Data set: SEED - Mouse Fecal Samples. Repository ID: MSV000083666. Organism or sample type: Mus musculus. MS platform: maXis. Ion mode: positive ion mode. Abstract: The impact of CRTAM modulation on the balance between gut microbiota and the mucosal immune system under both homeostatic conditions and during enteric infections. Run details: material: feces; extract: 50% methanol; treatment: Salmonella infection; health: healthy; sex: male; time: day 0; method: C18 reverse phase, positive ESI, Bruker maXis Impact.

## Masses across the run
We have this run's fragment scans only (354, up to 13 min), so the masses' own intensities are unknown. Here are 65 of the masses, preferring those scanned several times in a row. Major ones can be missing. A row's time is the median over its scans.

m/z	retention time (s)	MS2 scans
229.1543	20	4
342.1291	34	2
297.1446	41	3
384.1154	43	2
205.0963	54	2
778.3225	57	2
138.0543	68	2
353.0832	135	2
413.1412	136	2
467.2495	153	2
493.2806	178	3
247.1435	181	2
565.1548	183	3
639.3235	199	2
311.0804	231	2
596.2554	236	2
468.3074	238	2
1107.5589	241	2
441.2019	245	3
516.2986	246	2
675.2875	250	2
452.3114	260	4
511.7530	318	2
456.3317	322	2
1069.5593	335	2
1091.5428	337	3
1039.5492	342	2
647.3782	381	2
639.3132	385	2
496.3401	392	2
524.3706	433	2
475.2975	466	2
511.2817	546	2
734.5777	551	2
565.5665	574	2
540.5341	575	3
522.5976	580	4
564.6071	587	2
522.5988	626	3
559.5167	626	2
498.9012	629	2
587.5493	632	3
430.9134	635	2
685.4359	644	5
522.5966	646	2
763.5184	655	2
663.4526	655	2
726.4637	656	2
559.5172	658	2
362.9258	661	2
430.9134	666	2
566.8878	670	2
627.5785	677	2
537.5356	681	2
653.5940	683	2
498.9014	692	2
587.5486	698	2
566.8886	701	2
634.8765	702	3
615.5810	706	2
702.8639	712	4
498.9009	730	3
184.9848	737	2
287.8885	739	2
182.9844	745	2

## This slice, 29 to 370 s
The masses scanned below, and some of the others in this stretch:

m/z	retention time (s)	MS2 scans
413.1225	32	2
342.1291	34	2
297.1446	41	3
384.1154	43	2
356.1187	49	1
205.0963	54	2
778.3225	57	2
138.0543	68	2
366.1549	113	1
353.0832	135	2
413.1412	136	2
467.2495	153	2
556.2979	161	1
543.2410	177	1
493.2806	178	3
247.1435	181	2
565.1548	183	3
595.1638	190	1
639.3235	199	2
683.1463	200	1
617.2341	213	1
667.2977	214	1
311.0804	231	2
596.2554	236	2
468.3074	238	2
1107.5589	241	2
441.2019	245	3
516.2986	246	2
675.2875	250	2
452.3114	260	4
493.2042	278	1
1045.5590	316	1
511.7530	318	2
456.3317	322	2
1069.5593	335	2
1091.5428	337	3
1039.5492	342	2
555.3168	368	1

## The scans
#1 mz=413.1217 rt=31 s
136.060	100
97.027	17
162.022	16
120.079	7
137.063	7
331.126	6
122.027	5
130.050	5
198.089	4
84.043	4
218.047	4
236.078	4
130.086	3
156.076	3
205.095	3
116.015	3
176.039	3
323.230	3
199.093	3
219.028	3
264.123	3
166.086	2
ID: C15H21N6O6S+; most likely C15H20N6O6S as [M+H]+. No structure assigned. Confidence 0.95.
Peak formulas, by exact mass: 97.027 = C5H5O2+; 122.027 = C3H8NO2S+; 130.050 = C5H8NO3+; 162.022 = C5H8NO3S+
Possible structures for C15H20N6O6S [M+H]+ (probability): 22% CC(=O)NC(CSCC1OC(n2cnc3c(N)ncnc32)C(O)C1O)C(=O)O (in silico); 78% something else

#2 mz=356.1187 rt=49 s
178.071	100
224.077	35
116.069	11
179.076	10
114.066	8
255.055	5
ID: C13H18N5O7+; most likely C13H17N5O7 as [M+H]+. No structure assigned. Confidence 0.97.
Peak formulas, by exact mass: 114.066 = C4H8N3O+; 116.069 = C5H10NO2+; 178.071 = C7H8N5O+; 224.077 = C8H10N5O3+
Possible structures for C13H17N5O7 [M+H]+ (probability): 41% CC(Nc1nc(O)c2ncn(C3OC(CO)C(O)C3O)c2n1)C(=O)O; 4% CC(C(=O)O)C12N=CN(C3OC(CO)C(O)C3O)C1=NC(=N)NC2=O; 55% something else

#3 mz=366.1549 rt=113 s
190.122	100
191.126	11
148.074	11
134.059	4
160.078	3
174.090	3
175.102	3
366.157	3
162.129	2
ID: C18H24NO7+; most likely C18H23NO7 as [M+H]+. No structure assigned. Confidence 0.94.
Peak formulas, by exact mass: 148.074 = C9H10NO+; 190.122 = C12H16NO+; 366.157 = precursor

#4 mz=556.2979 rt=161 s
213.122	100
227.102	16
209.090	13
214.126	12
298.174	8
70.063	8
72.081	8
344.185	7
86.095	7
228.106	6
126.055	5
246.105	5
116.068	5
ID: C25H42N5O9+; most likely C25H41N5O9 as [M+H]+. No structure assigned. Confidence 0.97.
Peak formulas, by exact mass: 72.081 = C4H10N+; 86.095 = C5H12N+; 126.055 = C6H8NO2+; 209.090 = C10H13N2O3+; 213.122 = C10H17N2O3+; 227.102 = C10H15N2O4+; 246.105 = C9H16N3O5+; 298.174 = C14H24N3O4+; 344.185 = C20H26NO4+
Possible structures for C25H41N5O9 [M+H]+ (probability): 21% CC(=O)NC(C(=O)NC(C(=O)NC(C(=O)N1CCCC1C(=O)N1CCCC1C(=O)O)C(C)C)C(C)O)C(C)O (in silico); 79% something else

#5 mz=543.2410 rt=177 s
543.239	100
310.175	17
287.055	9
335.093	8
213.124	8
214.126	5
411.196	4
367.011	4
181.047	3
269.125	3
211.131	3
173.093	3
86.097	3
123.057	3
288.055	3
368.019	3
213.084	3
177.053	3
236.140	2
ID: Precursor loses C5H8O4 to 411.196. Small ions: 86.097 C5H12N+.

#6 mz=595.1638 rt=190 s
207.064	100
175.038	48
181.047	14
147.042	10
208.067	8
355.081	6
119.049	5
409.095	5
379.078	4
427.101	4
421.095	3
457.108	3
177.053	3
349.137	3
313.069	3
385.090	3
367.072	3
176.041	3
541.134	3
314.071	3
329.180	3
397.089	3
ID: Composition C27H31O15+; not identified further. Confidence 0.98.
Peak formulas, by exact mass: 119.049 = C8H7O+; 175.038 = C10H7O3+; 207.064 = C11H11O4+; 355.081 = C19H15O7+; 409.095 = C15H21O13+

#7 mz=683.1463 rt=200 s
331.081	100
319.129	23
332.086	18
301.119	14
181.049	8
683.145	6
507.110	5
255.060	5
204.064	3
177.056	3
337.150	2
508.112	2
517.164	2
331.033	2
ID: C29H31O19+; most likely C29H30O19 as [M+H]+. No structure assigned. Confidence 0.94.
Peak formulas, by exact mass: 331.081 = C17H15O7+; 507.110 = C23H23O13+; 683.145 = precursor
Possible structures for C29H30O19 [M+H]+ (probability): 14% Tricin 7-diglucuronoside, COc1cc(-c2cc(=O)c3c(O)cc(OC4OC(C(=O)O)C(O)C(O)C4OC4OC(C(=O)O)C(O)C(O)C4O)cc3o2)cc(OC)c1O; 86% something else

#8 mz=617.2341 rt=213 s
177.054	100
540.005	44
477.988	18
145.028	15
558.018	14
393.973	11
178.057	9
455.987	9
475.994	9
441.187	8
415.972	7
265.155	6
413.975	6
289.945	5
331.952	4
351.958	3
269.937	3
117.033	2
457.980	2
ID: C30H37N2O12+; most likely C30H36N2O12 as [M+H]+. No structure assigned. Confidence 0.92.
Peak formulas, by exact mass: 145.028 = C9H5O2+; 177.054 = C10H9O3+; 441.187 = C25H29O7+
Possible structures for C30H36N2O12 [M+H]+ (probability): 18% COc1cc(C=CC(=O)NCCCCNC(=O)C=Cc2ccc(OC3OC(C(=O)O)C(O)C(O)C3O)c(OC)c2)ccc1O (in silico); 82% something else

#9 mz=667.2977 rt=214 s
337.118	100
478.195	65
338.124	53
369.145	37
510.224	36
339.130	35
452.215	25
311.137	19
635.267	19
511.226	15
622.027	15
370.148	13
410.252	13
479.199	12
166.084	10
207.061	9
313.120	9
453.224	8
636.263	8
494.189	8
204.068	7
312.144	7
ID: C34H43N4O10+; most likely C34H42N4O10 as [M+H]+. No structure assigned. Confidence 0.93.
Peak formulas, by exact mass: 207.061 = C6H11N2O6+; 311.137 = C18H19N2O3+; 313.120 = C22H17O2+; 337.118 = C19H17N2O4+; 338.124 = C19H18N2O4+•; 410.252 = C22H36NO6+; 452.215 = C25H30N3O5+; 478.195 = C26H28N3O6+; 494.189 = C26H28N3O7+; 510.224 = C32H32NO5+; 635.267 = C33H39N4O9+
Possible structures for C34H42N4O10 [M+H]+ (probability): 16% COC(=O)C1C(=O)c2c([nH]c(CC3NC(=O)C(C)=C3CCO)c2C)C1c1[nH]c(CC2NC(=O)C(C(O)CO)=C2C)c(C)c1CCC(=O)O (in silico); 84% something else

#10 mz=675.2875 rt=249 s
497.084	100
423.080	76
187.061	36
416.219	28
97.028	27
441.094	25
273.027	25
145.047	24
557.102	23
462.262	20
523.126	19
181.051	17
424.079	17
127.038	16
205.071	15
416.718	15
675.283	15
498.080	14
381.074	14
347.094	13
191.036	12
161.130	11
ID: Small ions: 127.038 C6H7O3+, 97.028 C5H5O2+.

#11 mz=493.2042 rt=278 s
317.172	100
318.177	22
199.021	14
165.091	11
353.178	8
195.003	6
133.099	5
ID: C23H34NaO10+; most likely C23H34O10 as [M+Na]+. No structure assigned. Confidence 0.93.
Peak formulas, by exact mass: 133.099 = C10H13+; 199.021 = C6H8NaO6+; 353.178 = C15H29O9+
Possible structures for C23H34O10 [M+Na]+ (probability): 10% CCCCCC(O)CC(=O)CCc1ccc(OC2OC(C(=O)O)C(O)C(O)C2O)c(OC)c1; 90% something else

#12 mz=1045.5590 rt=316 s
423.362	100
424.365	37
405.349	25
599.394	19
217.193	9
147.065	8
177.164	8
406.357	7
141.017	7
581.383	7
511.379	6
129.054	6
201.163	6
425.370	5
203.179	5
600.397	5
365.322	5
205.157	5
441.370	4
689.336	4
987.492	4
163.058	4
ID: C52H85O21+; most likely C52H84O21 as [M+H]+. No structure assigned.

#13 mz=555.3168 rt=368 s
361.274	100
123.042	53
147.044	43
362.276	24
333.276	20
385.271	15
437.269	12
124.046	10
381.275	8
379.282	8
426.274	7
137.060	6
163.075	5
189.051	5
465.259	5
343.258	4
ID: Composition C29H47O10+; not identified further. Another ion of the same compound would help confirm this.

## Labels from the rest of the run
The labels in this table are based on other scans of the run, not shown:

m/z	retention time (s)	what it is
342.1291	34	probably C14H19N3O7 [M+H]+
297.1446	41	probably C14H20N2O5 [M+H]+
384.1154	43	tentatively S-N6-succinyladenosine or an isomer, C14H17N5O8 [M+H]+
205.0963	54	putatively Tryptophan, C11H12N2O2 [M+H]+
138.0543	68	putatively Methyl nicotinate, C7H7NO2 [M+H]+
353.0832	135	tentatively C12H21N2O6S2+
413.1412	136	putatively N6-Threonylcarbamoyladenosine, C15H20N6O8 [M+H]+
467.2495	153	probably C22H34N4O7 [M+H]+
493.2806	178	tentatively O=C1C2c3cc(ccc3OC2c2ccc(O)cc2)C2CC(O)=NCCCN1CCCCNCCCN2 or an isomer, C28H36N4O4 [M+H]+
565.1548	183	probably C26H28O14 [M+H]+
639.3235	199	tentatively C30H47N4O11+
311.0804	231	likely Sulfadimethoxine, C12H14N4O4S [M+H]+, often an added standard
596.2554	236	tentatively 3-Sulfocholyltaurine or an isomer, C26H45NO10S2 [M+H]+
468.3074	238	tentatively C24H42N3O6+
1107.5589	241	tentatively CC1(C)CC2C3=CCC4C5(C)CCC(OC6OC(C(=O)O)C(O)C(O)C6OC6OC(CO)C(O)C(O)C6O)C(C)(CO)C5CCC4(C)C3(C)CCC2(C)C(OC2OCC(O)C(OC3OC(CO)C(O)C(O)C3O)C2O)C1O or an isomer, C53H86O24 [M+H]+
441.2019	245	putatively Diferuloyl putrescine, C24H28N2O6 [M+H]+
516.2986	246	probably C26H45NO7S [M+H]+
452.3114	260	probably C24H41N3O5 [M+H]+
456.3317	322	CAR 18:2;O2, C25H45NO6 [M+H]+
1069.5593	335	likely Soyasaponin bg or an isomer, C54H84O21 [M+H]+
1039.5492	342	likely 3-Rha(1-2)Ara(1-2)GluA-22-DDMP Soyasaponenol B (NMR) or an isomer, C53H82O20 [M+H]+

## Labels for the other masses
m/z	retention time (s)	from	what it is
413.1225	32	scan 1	probably C15H20N6O6S [M+H]+
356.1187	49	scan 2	probably C13H17N5O7 [M+H]+
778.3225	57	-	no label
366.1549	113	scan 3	probably C18H23NO7 [M+H]+
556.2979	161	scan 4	probably C25H41N5O9 [M+H]+
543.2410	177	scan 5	no label
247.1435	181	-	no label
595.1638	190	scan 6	C27H31O15+
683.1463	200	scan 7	probably C29H30O19 [M+H]+
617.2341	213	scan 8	probably C30H36N2O12 [M+H]+
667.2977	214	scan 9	probably C34H42N4O10 [M+H]+
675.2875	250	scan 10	no label
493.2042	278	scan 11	probably C23H34O10 [M+Na]+
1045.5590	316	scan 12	probably C52H84O21 [M+H]+
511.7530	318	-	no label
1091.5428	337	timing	probably [M+Na]+ of the molecule that gives 1069.5593 (likely Soyasaponin bg or an isomer)
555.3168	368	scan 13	probably C29H47O10+

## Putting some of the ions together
- At 335 s, 2 masses probably come from one molecule, likely Soyasaponin bg or an isomer (C54H84O21): 1069.5593 [M+H]+ and 1091.5428 [M+Na]+.